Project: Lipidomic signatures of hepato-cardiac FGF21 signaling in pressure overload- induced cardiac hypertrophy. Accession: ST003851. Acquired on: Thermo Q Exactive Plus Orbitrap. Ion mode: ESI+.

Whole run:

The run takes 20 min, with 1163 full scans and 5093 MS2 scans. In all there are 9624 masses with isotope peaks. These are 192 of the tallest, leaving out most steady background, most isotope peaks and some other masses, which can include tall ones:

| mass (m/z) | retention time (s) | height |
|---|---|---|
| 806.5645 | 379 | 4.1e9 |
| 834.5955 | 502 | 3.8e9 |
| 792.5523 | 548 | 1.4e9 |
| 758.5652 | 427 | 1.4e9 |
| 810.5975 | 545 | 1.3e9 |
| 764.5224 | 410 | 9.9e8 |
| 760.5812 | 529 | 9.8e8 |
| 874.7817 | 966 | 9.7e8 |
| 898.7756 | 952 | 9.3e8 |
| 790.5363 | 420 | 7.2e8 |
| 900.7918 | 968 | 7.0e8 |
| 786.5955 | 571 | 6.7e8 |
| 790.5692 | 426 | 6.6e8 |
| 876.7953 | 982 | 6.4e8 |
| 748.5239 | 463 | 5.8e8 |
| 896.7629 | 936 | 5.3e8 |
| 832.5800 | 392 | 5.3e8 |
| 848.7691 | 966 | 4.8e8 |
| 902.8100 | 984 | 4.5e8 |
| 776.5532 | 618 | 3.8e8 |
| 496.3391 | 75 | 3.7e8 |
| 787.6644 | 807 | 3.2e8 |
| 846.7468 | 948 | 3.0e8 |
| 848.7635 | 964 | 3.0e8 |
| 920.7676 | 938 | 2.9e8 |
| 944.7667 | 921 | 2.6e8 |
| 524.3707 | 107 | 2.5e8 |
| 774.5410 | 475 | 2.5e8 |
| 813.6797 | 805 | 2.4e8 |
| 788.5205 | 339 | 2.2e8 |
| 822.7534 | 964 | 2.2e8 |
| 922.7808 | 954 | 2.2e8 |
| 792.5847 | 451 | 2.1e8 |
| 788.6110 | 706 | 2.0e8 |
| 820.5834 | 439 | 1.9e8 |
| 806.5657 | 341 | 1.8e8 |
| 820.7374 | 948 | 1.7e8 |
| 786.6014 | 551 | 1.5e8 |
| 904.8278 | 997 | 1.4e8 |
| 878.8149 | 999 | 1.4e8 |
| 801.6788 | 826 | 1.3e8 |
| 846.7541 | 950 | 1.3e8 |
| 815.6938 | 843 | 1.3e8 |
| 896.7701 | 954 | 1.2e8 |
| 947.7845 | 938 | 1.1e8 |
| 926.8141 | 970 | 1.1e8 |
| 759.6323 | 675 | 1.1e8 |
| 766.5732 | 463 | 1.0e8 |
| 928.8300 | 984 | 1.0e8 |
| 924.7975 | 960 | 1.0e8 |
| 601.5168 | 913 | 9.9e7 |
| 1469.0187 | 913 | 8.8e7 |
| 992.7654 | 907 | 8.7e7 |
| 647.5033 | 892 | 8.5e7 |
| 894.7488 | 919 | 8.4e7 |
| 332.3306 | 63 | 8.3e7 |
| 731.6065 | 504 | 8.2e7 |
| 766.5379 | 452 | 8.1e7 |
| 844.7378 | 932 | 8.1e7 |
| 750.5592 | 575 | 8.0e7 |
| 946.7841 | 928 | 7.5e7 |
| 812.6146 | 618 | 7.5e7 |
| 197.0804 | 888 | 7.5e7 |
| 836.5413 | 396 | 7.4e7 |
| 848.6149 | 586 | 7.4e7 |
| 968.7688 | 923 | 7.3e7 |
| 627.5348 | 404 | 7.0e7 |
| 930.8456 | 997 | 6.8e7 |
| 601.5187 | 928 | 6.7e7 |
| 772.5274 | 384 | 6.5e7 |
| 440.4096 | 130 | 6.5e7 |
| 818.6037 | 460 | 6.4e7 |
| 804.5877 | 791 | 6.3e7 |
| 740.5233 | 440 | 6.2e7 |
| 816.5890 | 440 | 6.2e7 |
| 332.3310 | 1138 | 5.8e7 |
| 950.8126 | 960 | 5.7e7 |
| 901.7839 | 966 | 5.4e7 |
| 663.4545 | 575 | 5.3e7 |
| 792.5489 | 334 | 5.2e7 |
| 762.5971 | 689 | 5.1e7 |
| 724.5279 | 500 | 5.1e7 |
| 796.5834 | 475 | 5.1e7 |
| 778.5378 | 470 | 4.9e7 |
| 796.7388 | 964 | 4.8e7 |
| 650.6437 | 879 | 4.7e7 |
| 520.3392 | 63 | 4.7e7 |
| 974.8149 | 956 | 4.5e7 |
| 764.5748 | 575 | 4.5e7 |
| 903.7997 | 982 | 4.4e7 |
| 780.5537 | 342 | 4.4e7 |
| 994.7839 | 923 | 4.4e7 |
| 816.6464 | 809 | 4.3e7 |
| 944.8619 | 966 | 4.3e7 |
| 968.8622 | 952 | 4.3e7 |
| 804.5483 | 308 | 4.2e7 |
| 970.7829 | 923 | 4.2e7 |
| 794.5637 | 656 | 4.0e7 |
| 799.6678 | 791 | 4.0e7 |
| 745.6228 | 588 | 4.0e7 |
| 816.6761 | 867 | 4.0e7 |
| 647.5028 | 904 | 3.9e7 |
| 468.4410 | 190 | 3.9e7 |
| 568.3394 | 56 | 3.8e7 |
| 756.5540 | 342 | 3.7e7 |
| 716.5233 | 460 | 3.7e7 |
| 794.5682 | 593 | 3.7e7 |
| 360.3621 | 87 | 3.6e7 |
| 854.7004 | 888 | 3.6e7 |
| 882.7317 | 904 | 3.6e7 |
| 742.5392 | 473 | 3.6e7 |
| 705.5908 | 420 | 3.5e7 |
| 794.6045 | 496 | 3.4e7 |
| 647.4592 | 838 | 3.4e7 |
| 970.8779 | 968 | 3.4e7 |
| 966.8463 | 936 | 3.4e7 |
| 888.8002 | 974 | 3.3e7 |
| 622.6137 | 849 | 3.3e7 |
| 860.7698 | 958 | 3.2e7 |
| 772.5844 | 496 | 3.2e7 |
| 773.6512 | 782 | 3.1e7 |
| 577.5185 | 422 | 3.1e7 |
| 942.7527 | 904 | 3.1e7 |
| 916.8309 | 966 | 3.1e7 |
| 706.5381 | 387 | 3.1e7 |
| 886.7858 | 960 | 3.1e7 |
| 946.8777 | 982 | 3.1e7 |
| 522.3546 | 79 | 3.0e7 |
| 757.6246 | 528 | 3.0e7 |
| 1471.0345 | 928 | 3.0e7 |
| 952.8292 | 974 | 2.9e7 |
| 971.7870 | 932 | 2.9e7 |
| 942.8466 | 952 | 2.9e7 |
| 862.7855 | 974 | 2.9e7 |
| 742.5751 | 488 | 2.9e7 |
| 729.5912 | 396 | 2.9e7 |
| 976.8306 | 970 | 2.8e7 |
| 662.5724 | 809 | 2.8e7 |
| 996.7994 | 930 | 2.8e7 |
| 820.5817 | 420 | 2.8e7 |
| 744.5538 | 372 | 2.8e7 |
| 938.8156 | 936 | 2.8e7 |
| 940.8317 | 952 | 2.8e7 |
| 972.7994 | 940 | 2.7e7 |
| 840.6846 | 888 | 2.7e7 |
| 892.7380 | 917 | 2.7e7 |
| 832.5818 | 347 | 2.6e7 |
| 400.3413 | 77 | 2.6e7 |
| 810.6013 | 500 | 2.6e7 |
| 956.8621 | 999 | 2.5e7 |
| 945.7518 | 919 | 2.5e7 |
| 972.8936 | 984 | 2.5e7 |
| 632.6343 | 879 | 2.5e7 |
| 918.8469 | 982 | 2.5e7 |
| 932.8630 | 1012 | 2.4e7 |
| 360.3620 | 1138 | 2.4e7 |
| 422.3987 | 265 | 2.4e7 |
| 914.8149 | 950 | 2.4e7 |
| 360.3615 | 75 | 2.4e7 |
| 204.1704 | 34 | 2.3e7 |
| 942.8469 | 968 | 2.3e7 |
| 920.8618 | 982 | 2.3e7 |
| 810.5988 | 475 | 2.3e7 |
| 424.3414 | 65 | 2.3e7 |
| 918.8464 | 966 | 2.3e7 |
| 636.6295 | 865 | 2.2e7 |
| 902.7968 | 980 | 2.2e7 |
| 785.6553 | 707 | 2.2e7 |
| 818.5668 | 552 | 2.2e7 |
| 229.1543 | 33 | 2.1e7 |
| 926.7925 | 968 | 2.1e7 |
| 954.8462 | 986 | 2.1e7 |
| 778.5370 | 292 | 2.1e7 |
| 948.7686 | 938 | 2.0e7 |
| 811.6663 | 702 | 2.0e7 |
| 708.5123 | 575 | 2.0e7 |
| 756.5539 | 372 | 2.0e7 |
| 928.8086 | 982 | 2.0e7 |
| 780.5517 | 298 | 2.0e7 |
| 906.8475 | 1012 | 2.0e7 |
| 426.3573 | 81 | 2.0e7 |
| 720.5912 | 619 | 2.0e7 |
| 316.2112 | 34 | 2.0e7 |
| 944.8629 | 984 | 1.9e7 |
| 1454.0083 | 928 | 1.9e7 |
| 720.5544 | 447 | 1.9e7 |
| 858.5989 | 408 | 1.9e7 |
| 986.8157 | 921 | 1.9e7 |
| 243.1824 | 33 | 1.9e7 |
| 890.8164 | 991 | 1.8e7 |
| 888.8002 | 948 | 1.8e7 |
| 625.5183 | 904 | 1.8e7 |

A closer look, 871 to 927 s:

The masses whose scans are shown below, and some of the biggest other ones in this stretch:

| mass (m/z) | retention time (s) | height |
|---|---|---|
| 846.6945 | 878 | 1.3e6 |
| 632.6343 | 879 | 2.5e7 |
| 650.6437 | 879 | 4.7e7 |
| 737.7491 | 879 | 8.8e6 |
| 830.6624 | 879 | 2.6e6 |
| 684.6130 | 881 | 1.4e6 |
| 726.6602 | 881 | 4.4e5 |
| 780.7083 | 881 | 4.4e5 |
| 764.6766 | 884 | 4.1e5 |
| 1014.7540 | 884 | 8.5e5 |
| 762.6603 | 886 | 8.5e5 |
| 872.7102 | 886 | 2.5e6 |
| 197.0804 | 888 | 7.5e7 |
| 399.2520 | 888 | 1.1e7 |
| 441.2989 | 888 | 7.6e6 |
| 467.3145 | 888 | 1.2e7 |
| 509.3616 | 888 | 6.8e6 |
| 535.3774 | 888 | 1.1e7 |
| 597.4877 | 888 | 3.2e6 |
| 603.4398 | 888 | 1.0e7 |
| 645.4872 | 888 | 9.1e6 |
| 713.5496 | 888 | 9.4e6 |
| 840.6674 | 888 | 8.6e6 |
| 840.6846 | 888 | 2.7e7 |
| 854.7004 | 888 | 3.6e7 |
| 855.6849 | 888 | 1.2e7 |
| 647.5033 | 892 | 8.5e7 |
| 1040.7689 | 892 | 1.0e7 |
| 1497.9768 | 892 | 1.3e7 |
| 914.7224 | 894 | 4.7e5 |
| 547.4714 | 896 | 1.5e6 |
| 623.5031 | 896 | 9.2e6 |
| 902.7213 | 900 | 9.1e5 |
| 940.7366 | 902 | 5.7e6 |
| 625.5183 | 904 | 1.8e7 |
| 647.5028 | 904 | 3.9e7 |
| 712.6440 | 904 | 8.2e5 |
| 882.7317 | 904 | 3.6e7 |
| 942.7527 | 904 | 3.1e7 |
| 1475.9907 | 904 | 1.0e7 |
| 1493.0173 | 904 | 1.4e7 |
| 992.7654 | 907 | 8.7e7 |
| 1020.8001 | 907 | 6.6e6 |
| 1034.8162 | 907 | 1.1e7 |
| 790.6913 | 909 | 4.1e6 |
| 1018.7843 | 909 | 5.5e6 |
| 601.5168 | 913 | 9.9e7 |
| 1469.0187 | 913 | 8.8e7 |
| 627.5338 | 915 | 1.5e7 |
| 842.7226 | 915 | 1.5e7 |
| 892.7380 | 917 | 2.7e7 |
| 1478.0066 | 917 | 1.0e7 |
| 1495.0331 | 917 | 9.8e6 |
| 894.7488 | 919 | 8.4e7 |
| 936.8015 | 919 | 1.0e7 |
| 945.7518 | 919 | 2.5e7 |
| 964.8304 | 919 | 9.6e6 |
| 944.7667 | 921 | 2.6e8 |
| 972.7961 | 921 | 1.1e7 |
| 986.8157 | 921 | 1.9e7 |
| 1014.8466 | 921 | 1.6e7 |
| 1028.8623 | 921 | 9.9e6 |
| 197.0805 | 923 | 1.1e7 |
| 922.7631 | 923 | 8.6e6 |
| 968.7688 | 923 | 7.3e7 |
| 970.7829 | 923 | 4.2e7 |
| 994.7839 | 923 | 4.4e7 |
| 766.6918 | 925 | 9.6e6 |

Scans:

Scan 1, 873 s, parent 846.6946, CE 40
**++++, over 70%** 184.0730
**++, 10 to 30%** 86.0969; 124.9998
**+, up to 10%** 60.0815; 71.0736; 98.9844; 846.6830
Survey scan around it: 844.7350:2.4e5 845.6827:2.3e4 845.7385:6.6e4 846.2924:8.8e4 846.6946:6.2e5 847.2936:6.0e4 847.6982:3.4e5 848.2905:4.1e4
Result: phosphatidylcholine; PC 40:0; C48H96NO8P; [M+H]+. Only the total of carbons and double bonds is known.
Peak assignments:
  m/z 60.0815 C3H10N+
  m/z 86.0969 C5H12N+
  m/z 124.9998 C2H6O4P+
  m/z 184.0730 C5H15NO4P+

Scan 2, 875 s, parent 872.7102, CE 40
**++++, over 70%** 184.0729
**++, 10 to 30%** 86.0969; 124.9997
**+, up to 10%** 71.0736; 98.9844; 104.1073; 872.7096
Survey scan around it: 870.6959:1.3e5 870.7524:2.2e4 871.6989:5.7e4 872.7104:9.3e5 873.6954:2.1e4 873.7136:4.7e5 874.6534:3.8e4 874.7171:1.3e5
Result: PC 42:1, C50H98NO8P, [M+H]+; phosphatidylcholine by its class-specific fragments. Only the total of carbons and double bonds is known.
Peak assignments:
  m/z 86.0969 C5H12N+
  m/z 124.9997 C2H6O4P+
  m/z 184.0729 C5H15NO4P+
  m/z 872.7096 C50H99NO8P+ (precursor)

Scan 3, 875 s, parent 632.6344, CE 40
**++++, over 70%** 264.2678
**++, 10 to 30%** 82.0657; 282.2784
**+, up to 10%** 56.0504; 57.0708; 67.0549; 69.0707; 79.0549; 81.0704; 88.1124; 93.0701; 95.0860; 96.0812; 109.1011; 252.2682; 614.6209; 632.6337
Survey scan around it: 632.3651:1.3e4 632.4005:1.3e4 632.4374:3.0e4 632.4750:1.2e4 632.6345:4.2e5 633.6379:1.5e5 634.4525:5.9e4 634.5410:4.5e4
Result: Ion formula C42H82NO2+; adduct and structure open.

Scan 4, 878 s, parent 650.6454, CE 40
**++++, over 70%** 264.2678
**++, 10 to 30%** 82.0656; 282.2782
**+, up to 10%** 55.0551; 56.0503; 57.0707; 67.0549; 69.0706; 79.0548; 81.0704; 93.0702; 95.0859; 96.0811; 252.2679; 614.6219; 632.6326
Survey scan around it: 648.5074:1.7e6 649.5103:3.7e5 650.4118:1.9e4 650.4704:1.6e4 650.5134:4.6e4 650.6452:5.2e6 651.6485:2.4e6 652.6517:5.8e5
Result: Level 3: Cer 18:1;O2/24:0 | C42H83NO3 | [M+H]+. Double-bond positions are not determined.
Peak assignments:
  m/z 67.0549 C5H7+
  m/z 79.0548 C6H7+
  m/z 82.0656 C5H8N+
  m/z 96.0811 C6H10N+
  m/z 632.6326 C42H82NO2+ loss of H2O

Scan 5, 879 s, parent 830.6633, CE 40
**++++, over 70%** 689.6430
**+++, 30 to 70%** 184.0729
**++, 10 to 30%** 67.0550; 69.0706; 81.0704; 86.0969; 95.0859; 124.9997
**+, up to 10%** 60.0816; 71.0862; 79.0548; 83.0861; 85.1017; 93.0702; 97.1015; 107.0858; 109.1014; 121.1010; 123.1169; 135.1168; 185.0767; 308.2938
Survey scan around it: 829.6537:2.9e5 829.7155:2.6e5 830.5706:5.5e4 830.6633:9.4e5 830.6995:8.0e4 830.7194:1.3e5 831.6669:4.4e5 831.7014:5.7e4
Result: Ion formula C47H93NO8P+; adduct and structure open. Likely class: Glycerophospholipids.
Peak assignments:
  m/z 67.0550 C5H7+
  m/z 69.0706 C5H9+
  m/z 71.0862 C5H11+
  m/z 79.0548 C6H7+
  m/z 81.0704 C6H9+
  m/z 83.0861 C6H11+
  m/z 85.1017 C6H13+
  m/z 86.0969 C5H12N+
  m/z 93.0702 C7H9+
  m/z 95.0859 C7H11+
  m/z 97.1015 C7H13+
  m/z 107.0858 C8H11+
  m/z 109.1014 C8H13+
  m/z 121.1010 C9H13+
  m/z 124.9997 C2H6O4P+
  m/z 135.1168 C10H15+
  m/z 184.0729 C5H15NO4P+
  m/z 689.6430 C45H85O4+

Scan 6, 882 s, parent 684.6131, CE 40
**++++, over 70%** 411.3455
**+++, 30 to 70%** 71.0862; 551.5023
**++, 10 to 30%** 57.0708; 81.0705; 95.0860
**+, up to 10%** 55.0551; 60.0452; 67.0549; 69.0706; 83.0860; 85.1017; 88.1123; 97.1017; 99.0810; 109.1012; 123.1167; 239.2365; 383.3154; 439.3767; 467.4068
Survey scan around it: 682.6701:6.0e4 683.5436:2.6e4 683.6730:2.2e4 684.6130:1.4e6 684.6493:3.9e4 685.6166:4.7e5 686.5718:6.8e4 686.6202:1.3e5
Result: Level 3: TG 38:0 | C41H78O6 | [M+NH4]+.
Peak assignments:
  m/z 55.0551 C4H7+
  m/z 57.0708 C4H9+
  m/z 67.0549 C5H7+
  m/z 69.0706 C5H9+
  m/z 71.0862 C5H11+
  m/z 81.0705 C6H9+
  m/z 83.0860 C6H11+
  m/z 85.1017 C6H13+
  m/z 88.1123 C5H14N+
  m/z 95.0860 C7H11+
  m/z 99.0810 C6H11O+
  m/z 109.1012 C8H13+
  m/z 551.5023 C35H67O4+

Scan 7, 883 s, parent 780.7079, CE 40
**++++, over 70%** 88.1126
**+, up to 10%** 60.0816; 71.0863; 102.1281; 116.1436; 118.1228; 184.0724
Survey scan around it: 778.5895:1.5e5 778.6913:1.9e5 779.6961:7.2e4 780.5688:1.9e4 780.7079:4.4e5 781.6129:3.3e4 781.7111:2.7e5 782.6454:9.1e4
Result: Ion formula C48H94NO6+; adduct and structure open. Likely class: Glycerolipids.

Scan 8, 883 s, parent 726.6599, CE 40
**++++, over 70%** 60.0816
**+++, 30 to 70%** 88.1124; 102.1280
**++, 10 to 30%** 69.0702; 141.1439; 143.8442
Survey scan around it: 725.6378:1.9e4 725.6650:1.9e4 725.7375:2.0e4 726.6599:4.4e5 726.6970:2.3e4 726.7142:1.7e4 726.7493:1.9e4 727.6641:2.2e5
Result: Ion formula C44H88NO6+; adduct and structure open.
Peak assignments:
  m/z 69.0702 C5H9+

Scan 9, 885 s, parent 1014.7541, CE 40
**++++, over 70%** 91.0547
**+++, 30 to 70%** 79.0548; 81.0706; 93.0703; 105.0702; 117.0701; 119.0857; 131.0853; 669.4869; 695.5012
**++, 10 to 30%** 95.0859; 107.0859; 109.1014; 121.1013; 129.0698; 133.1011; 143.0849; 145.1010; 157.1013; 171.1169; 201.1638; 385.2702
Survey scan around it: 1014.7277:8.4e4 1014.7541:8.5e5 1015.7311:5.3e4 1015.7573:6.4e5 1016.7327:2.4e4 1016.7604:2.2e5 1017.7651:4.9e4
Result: Ion formula C67H100NO6+; adduct and structure open. Likely class: Glycerolipids.
Peak assignments:
  m/z 79.0548 C6H7+
  m/z 81.0706 C6H9+
  m/z 91.0547 C7H7+
  m/z 93.0703 C7H9+
  m/z 95.0859 C7H11+
  m/z 105.0702 C8H9+
  m/z 107.0859 C8H11+
  m/z 109.1014 C8H13+
  m/z 117.0701 C9H9+
  m/z 119.0857 C9H11+
  m/z 121.1013 C9H13+
  m/z 129.0698 C10H9+
  m/z 131.0853 C10H11+
  m/z 133.1011 C10H13+
  m/z 145.1010 C11H13+
  m/z 157.1013 C12H13+
  m/z 171.1169 C13H15+
  m/z 201.1638 C15H21+
  m/z 669.4869 C45H65O4+

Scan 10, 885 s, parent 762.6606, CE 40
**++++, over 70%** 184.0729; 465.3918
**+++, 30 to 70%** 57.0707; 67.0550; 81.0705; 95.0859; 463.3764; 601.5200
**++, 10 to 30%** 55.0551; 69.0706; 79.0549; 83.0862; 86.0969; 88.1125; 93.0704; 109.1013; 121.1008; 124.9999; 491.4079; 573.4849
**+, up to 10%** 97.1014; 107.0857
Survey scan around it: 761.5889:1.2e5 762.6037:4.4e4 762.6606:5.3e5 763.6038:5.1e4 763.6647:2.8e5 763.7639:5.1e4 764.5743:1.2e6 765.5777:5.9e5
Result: Level 4: C47H88NO6+.
Peak assignments:
  m/z 55.0551 C4H7+
  m/z 57.0707 C4H9+
  m/z 67.0550 C5H7+
  m/z 69.0706 C5H9+
  m/z 79.0549 C6H7+
  m/z 81.0705 C6H9+
  m/z 83.0862 C6H11+
  m/z 86.0969 C5H12N+
  m/z 88.1125 C5H14N+
  m/z 93.0704 C7H9+
  m/z 95.0859 C7H11+
  m/z 97.1014 C7H13+
  m/z 107.0857 C8H11+
  m/z 109.1013 C8H13+
  m/z 121.1008 C9H13+
  m/z 601.5200 C39H69O4+

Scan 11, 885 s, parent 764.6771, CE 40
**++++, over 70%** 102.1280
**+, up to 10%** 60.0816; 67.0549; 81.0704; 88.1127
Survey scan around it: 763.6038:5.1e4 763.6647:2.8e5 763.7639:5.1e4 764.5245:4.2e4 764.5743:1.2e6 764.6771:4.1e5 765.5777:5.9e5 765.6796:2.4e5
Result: Ion formula C47H90NO6+; adduct and structure open. Likely class: Glycerolipids.

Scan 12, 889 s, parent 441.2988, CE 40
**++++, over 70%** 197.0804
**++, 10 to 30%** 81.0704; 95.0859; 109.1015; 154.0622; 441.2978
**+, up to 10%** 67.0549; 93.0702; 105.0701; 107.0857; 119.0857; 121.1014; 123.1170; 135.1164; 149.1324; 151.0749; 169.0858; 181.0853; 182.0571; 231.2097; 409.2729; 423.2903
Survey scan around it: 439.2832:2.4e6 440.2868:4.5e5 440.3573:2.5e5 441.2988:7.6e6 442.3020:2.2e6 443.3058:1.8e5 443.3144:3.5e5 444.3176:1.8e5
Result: Ion formula probably C28H41O4+.
Peak assignments:
  m/z 67.0549 C5H7+
  m/z 81.0704 C6H9+
  m/z 93.0702 C7H9+
  m/z 95.0859 C7H11+
  m/z 105.0701 C8H9+
  m/z 107.0857 C8H11+
  m/z 109.1015 C8H13+
  m/z 119.0857 C9H11+
  m/z 121.1014 C9H13+
  m/z 123.1170 C9H15+
  m/z 135.1164 C10H15+
  m/z 149.1324 C11H17+
  m/z 151.0749 C9H11O2+
  m/z 154.0622 C8H10O3+•
  m/z 169.0858 C9H13O3+
  m/z 197.0804 C10H13O4+
  m/z 409.2729 C27H37O3+ loss of CH4O
  m/z 423.2903 C28H39O3+ loss of H2O
  m/z 441.2978 C28H41O4+ (precursor)

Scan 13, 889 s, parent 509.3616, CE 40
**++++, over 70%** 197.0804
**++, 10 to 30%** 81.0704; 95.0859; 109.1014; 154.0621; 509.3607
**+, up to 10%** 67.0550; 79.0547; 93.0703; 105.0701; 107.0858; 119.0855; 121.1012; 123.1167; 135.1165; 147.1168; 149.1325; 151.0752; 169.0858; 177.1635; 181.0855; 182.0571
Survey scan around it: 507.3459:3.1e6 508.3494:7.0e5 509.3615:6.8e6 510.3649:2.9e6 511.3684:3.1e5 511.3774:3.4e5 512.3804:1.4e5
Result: Ion formula probably C33H49O4+.
Peak assignments:
  m/z 67.0550 C5H7+
  m/z 79.0547 C6H7+
  m/z 81.0704 C6H9+
  m/z 93.0703 C7H9+
  m/z 95.0859 C7H11+
  m/z 105.0701 C8H9+
  m/z 107.0858 C8H11+
  m/z 109.1014 C8H13+
  m/z 119.0855 C9H11+
  m/z 121.1012 C9H13+
  m/z 123.1167 C9H15+
  m/z 135.1165 C10H15+
  m/z 147.1168 C11H15+
  m/z 149.1325 C11H17+
  m/z 151.0752 C9H11O2+
  m/z 154.0621 C8H10O3+•
  m/z 169.0858 C9H13O3+
  m/z 177.1635 C13H21+
  m/z 181.0855 C10H13O3+
  m/z 197.0804 C10H13O4+
  m/z 509.3607 C33H49O4+ (precursor)

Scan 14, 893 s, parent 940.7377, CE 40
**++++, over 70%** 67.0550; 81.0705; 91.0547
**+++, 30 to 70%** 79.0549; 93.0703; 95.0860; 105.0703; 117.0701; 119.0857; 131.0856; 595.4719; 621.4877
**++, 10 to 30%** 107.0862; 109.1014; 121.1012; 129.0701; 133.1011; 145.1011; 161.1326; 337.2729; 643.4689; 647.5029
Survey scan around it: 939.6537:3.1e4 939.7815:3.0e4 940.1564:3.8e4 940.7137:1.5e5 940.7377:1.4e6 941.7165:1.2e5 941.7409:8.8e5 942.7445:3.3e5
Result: Ion formula C61H98NO6+; adduct and structure open. Likely class: Glycerolipids.
Peak assignments:
  m/z 67.0550 C5H7+
  m/z 79.0549 C6H7+
  m/z 81.0705 C6H9+
  m/z 91.0547 C7H7+
  m/z 93.0703 C7H9+
  m/z 95.0860 C7H11+
  m/z 105.0703 C8H9+
  m/z 107.0862 C8H11+
  m/z 109.1014 C8H13+
  m/z 117.0701 C9H9+
  m/z 119.0857 C9H11+
  m/z 121.1012 C9H13+
  m/z 129.0701 C10H9+
  m/z 131.0856 C10H11+
  m/z 133.1011 C10H13+
  m/z 145.1011 C11H13+
  m/z 161.1326 C12H17+
  m/z 337.2729 C21H37O3+
  m/z 595.4719 C39H63O4+
  m/z 621.4877 C41H65O4+
  m/z 647.5029 C43H67O4+

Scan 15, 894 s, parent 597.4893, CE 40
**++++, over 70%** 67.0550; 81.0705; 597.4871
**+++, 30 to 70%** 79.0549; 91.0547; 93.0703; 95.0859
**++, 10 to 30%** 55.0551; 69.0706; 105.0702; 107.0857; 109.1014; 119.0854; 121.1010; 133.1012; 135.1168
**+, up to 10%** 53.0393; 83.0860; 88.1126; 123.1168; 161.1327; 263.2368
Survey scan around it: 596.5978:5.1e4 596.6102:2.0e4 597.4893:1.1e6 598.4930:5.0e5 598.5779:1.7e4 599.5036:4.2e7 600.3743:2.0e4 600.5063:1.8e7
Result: Ion formula C39H65O4+; adduct and structure open.
Peak assignments:
  m/z 53.0393 C4H5+
  m/z 55.0551 C4H7+
  m/z 67.0550 C5H7+
  m/z 69.0706 C5H9+
  m/z 79.0549 C6H7+
  m/z 81.0705 C6H9+
  m/z 83.0860 C6H11+
  m/z 91.0547 C7H7+
  m/z 93.0703 C7H9+
  m/z 95.0859 C7H11+
  m/z 105.0702 C8H9+
  m/z 107.0857 C8H11+
  m/z 109.1014 C8H13+
  m/z 119.0854 C9H11+
  m/z 121.1010 C9H13+
  m/z 123.1168 C9H15+
  m/z 133.1012 C10H13+
  m/z 135.1168 C10H15+
  m/z 161.1327 C12H17+
  m/z 263.2368 C18H31O+
  m/z 597.4871 C39H65O4+ (precursor)

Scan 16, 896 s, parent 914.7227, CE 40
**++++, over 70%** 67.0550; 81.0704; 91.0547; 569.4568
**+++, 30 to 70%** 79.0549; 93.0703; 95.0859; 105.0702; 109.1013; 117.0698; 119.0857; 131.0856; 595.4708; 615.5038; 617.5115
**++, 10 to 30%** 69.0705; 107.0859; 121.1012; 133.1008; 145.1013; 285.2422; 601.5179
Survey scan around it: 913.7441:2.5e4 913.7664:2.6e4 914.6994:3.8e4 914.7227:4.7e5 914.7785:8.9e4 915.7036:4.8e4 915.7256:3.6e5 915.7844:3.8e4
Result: Ion formula C59H96NO6+; adduct and structure open. Likely class: Glycerolipids.
Peak assignments:
  m/z 67.0550 C5H7+
  m/z 69.0705 C5H9+
  m/z 79.0549 C6H7+
  m/z 81.0704 C6H9+
  m/z 91.0547 C7H7+
  m/z 93.0703 C7H9+
  m/z 95.0859 C7H11+
  m/z 105.0702 C8H9+
  m/z 107.0859 C8H11+
  m/z 109.1013 C8H13+
  m/z 117.0698 C9H9+
  m/z 119.0857 C9H11+
  m/z 121.1012 C9H13+
  m/z 131.0856 C10H11+
  m/z 133.1008 C10H13+
  m/z 145.1013 C11H13+
  m/z 285.2422 C17H33O3+
  m/z 569.4568 C37H61O4+
  m/z 595.4708 C39H63O4+
  m/z 601.5179 C39H69O4+

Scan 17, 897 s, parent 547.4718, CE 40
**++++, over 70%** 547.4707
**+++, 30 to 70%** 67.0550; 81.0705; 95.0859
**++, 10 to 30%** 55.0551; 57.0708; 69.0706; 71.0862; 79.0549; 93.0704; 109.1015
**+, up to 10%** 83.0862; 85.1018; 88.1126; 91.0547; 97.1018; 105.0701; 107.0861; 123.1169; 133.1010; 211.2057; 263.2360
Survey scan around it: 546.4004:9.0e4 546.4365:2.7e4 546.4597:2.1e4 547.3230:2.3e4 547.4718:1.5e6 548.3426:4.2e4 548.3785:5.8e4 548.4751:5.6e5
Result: Ion formula C35H63O4+; adduct and structure open. Likely class: Glycerolipids.
Peak assignments:
  m/z 55.0551 C4H7+
  m/z 57.0708 C4H9+
  m/z 67.0550 C5H7+
  m/z 69.0706 C5H9+
  m/z 71.0862 C5H11+
  m/z 79.0549 C6H7+
  m/z 81.0705 C6H9+
  m/z 83.0862 C6H11+
  m/z 85.1018 C6H13+
  m/z 91.0547 C7H7+
  m/z 93.0704 C7H9+
  m/z 95.0859 C7H11+
  m/z 97.1018 C7H13+
  m/z 105.0701 C8H9+
  m/z 107.0861 C8H11+
  m/z 109.1015 C8H13+
  m/z 123.1169 C9H15+
  m/z 133.1010 C10H13+
  m/z 211.2057 C14H27O+
  m/z 547.4707 C35H63O4+ (precursor)

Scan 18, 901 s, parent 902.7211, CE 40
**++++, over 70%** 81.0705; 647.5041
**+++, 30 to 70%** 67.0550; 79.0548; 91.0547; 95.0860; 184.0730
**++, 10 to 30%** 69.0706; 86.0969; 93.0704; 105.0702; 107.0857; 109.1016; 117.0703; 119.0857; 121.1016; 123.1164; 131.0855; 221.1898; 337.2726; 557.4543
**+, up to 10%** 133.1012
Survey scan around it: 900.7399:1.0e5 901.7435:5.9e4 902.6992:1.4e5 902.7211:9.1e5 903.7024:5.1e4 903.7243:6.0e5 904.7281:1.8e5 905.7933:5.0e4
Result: Formula only (level 4): ion C58H96NO6+; adduct uncertain.
Peak assignments:
  m/z 67.0550 C5H7+
  m/z 69.0706 C5H9+
  m/z 79.0548 C6H7+
  m/z 81.0705 C6H9+
  m/z 86.0969 C5H12N+
  m/z 91.0547 C7H7+
  m/z 93.0704 C7H9+
  m/z 95.0860 C7H11+
  m/z 105.0702 C8H9+
  m/z 107.0857 C8H11+
  m/z 109.1016 C8H13+
  m/z 117.0703 C9H9+
  m/z 119.0857 C9H11+
  m/z 121.1016 C9H13+
  m/z 123.1164 C9H15+
  m/z 131.0855 C10H11+
  m/z 133.1012 C10H13+
  m/z 221.1898 C15H25O+
  m/z 647.5041 C43H67O4+

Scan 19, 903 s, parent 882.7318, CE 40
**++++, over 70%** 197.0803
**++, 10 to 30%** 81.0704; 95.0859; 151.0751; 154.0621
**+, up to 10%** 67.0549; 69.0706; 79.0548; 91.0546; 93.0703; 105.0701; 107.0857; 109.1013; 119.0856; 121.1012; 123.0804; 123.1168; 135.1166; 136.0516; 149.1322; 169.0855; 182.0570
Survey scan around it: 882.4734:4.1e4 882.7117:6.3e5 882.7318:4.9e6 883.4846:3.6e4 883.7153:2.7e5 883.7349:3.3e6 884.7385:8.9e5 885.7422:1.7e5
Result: [M+NH4]+ of C59H92O4, probably Ubiquinol, COc1c(O)c(C)c(CC=C(C)CCC=C(C)CCC=C(C)CCC=C(C)CCC=C(C)CCC=C(C)CCC=C(C)CCC=C(C)CCC=C(C)CCC=C(C)C)c(O)c1OC.
Structure candidates for C59H92O4 [M+NH4]+, most likely first:
  Ubiquinol, COc1c(O)c(C)c(CC=C(C)CCC=C(C)CCC=C(C)CCC=C(C)CCC=C(C)CCC=C(C)CCC=C(C)CCC=C(C)CCC=C(C)CCC=C(C)C)c(O)c1OC: 0.70
  not listed: 0.30
Peak assignments:
  m/z 67.0549 C5H7+
  m/z 69.0706 C5H9+
  m/z 79.0548 C6H7+
  m/z 81.0704 C6H9+
  m/z 93.0703 C7H9+
  m/z 95.0859 C7H11+
  m/z 105.0701 C8H9+
  m/z 107.0857 C8H11+
  m/z 109.1013 C8H13+
  m/z 121.1012 C9H13+
  m/z 123.1168 C9H15+
  m/z 135.1166 C10H15+
  m/z 149.1322 C11H17+
  m/z 151.0751 C9H11O2+
  m/z 154.0621 C8H10O3+•
  m/z 169.0855 C9H13O3+
  m/z 197.0803 C10H13O4+

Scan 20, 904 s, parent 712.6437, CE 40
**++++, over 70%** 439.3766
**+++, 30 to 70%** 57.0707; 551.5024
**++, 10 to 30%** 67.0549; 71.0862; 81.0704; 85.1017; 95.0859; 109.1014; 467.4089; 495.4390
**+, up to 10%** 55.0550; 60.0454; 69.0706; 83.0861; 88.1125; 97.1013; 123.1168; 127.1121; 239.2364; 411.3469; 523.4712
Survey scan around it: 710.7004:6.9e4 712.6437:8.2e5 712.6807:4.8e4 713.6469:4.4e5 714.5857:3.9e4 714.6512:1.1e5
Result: [M+NH4]+ of TG 40:0, C43H82O6 (rule-based lipid annotation). Sum composition; the individual chains are not resolved.
Peak assignments:
  m/z 57.0707 C4H9+
  m/z 67.0549 C5H7+
  m/z 69.0706 C5H9+
  m/z 71.0862 C5H11+
  m/z 81.0704 C6H9+
  m/z 83.0861 C6H11+
  m/z 85.1017 C6H13+
  m/z 88.1125 C5H14N+
  m/z 95.0859 C7H11+
  m/z 97.1013 C7H13+
  m/z 109.1014 C8H13+
  m/z 127.1121 C8H15O+
  m/z 411.3469 C25H47O4+
  m/z 467.4089 C29H55O4+
  m/z 523.4712 C33H63O4+
  m/z 551.5024 C35H67O4+

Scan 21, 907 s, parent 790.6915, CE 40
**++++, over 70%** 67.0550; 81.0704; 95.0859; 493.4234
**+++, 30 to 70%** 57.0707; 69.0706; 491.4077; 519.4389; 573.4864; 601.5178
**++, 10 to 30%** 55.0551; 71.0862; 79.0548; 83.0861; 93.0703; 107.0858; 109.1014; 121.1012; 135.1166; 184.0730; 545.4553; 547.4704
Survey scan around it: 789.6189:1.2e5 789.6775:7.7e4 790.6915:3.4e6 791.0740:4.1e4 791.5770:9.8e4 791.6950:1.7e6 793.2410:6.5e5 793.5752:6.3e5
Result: Lipid: TG 46:3 (C49H88O6, [M+NH4]+). Sum composition; the individual chains are not resolved.
Peak assignments:
  m/z 55.0551 C4H7+
  m/z 57.0707 C4H9+
  m/z 67.0550 C5H7+
  m/z 69.0706 C5H9+
  m/z 71.0862 C5H11+
  m/z 79.0548 C6H7+
  m/z 81.0704 C6H9+
  m/z 83.0861 C6H11+
  m/z 93.0703 C7H9+
  m/z 95.0859 C7H11+
  m/z 107.0858 C8H11+
  m/z 109.1014 C8H13+
  m/z 121.1012 C9H13+
  m/z 135.1166 C10H15+
  m/z 545.4553 C35H61O4+
  m/z 573.4864 C37H65O4+
  m/z 601.5178 C39H69O4+

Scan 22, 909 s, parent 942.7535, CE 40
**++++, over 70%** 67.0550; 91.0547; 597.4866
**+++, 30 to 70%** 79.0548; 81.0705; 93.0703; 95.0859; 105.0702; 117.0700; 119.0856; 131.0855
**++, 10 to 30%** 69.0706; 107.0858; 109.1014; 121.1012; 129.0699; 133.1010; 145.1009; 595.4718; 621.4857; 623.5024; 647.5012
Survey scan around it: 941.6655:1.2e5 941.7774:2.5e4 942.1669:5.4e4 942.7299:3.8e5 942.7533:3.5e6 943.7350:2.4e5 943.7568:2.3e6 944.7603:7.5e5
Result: Likely formula C61H96O6 ([M+NH4]+, ion C61H100NO6+). Likely class: Glycerolipids.
Peak assignments:
  m/z 67.0550 C5H7+
  m/z 69.0706 C5H9+
  m/z 79.0548 C6H7+
  m/z 81.0705 C6H9+
  m/z 91.0547 C7H7+
  m/z 93.0703 C7H9+
  m/z 95.0859 C7H11+
  m/z 105.0702 C8H9+
  m/z 107.0858 C8H11+
  m/z 109.1014 C8H13+
  m/z 117.0700 C9H9+
  m/z 119.0856 C9H11+
  m/z 121.1012 C9H13+
  m/z 129.0699 C10H9+
  m/z 131.0855 C10H11+
  m/z 133.1010 C10H13+
  m/z 145.1009 C11H13+
  m/z 595.4718 C39H63O4+
  m/z 597.4866 C39H65O4+
  m/z 623.5024 C41H67O4+

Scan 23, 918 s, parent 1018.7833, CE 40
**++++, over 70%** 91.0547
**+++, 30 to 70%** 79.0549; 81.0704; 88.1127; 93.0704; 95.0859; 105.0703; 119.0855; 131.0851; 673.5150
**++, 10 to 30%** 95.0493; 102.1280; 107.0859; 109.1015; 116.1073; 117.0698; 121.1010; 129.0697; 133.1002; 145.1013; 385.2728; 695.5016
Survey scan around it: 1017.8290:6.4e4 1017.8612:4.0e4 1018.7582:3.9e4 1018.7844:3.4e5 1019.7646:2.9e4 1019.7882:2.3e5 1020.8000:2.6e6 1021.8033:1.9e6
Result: Ion formula C67H104NO6+; adduct and structure open. Likely class: Glycerolipids.
Peak assignments:
  m/z 79.0549 C6H7+
  m/z 81.0704 C6H9+
  m/z 91.0547 C7H7+
  m/z 93.0704 C7H9+
  m/z 95.0493 C6H7O+
  m/z 95.0859 C7H11+
  m/z 105.0703 C8H9+
  m/z 107.0859 C8H11+
  m/z 109.1015 C8H13+
  m/z 117.0698 C9H9+
  m/z 119.0855 C9H11+
  m/z 121.1010 C9H13+
  m/z 129.0697 C10H9+
  m/z 131.0851 C10H11+
  m/z 145.1013 C11H13+
  m/z 385.2728 C25H37O3+
  m/z 695.5016 C47H67O4+

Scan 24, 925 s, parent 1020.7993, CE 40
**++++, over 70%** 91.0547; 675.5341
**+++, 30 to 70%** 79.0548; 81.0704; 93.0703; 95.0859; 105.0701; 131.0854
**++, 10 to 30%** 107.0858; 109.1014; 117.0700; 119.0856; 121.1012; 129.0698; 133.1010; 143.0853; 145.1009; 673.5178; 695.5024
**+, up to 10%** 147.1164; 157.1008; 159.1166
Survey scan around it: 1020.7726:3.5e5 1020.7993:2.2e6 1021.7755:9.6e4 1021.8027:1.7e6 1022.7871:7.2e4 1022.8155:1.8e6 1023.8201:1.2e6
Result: Likely formula C67H102O6 ([M+NH4]+, ion C67H106NO6+). Likely class: Glycerolipids.
Peak assignments:
  m/z 79.0548 C6H7+
  m/z 81.0704 C6H9+
  m/z 91.0547 C7H7+
  m/z 93.0703 C7H9+
  m/z 95.0859 C7H11+
  m/z 105.0701 C8H9+
  m/z 107.0858 C8H11+
  m/z 109.1014 C8H13+
  m/z 117.0700 C9H9+
  m/z 119.0856 C9H11+
  m/z 121.1012 C9H13+
  m/z 129.0698 C10H9+
  m/z 131.0854 C10H11+
  m/z 133.1010 C10H13+
  m/z 143.0853 C11H11+
  m/z 145.1009 C11H13+
  m/z 147.1164 C11H15+
  m/z 157.1008 C12H13+
  m/z 159.1166 C12H15+
  m/z 673.5178 C45H69O4+
  m/z 675.5341 C45H71O4+
  m/z 695.5024 C47H67O4+

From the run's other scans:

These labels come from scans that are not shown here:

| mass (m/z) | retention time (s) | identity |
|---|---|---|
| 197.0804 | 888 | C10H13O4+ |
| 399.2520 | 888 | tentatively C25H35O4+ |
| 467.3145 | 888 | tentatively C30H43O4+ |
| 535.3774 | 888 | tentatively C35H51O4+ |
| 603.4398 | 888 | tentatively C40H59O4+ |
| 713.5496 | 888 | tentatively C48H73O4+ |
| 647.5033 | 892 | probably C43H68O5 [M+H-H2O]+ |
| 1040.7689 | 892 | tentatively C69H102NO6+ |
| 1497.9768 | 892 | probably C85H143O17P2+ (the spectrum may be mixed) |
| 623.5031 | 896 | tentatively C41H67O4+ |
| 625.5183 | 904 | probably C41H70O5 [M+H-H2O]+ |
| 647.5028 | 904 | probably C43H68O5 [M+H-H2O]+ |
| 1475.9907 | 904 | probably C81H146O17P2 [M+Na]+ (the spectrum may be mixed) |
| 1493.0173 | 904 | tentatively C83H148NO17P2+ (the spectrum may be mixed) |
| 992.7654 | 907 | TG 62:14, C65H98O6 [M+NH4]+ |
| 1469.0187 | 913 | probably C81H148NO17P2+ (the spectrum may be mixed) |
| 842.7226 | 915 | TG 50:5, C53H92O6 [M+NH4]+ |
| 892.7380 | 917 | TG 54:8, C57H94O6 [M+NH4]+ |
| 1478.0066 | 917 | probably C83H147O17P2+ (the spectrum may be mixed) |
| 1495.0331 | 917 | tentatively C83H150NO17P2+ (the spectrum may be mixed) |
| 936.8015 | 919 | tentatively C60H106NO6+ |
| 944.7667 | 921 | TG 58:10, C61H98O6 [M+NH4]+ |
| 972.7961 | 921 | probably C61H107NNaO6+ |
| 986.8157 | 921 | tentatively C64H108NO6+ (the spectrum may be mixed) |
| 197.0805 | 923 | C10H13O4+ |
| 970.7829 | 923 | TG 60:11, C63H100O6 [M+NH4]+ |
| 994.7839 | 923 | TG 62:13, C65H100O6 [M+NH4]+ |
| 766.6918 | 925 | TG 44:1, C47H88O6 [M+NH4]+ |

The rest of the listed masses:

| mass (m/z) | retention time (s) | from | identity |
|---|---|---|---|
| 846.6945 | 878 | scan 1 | PC 40:0, C48H96NO8P [M+H]+ |
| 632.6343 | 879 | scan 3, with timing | probably [M+H-H2O]+ of the molecule that gives 650.6437 (Cer 18:1;O2/24:0) |
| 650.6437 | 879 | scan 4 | Cer 18:1;O2/24:0, C42H83NO3 [M+H]+ |
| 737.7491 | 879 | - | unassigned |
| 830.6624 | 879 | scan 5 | C47H93NO8P+ |
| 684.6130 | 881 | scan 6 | TG 38:0, C41H78O6 [M+NH4]+ |
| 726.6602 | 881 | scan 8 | C44H88NO6+ |
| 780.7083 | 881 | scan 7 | C48H94NO6+ |
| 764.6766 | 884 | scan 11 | C47H90NO6+ |
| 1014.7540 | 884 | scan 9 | C67H100NO6+ |
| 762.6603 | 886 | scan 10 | C47H88NO6+ |
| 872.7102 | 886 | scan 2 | PC 42:1, C50H98NO8P [M+H]+ |
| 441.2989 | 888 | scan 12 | tentatively C28H41O4+ |
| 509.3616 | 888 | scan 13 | tentatively C33H49O4+ |
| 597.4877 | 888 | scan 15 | C39H65O4+ |
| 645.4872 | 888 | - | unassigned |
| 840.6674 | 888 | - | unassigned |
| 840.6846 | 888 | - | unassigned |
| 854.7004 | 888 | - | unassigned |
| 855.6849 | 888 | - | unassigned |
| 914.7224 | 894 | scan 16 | C59H96NO6+ |
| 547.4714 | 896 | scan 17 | C35H63O4+ |
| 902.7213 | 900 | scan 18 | C58H96NO6+ |
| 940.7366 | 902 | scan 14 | C61H98NO6+ |
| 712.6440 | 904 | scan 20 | TG 40:0, C43H82O6 [M+NH4]+ |
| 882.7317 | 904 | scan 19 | likely Ubiquinol, C59H92O4 [M+NH4]+ |
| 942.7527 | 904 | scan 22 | probably C61H96O6 [M+NH4]+ |
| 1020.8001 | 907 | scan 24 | probably C67H102O6 [M+NH4]+ |
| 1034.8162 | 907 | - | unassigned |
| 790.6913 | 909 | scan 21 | TG 46:3, C49H88O6 [M+NH4]+ |
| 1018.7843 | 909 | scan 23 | C67H104NO6+ |
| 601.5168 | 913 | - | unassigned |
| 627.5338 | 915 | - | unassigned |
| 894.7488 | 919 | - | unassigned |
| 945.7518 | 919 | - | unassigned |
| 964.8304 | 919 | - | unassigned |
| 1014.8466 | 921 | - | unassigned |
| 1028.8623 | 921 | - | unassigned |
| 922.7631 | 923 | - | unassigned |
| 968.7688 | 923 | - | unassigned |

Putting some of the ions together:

- At 879 s, 2 masses probably come from one molecule, Cer 18:1;O2/24:0 (C42H83NO3): 650.6437 [M+H]+ and 632.6343 [M+H-H2O]+.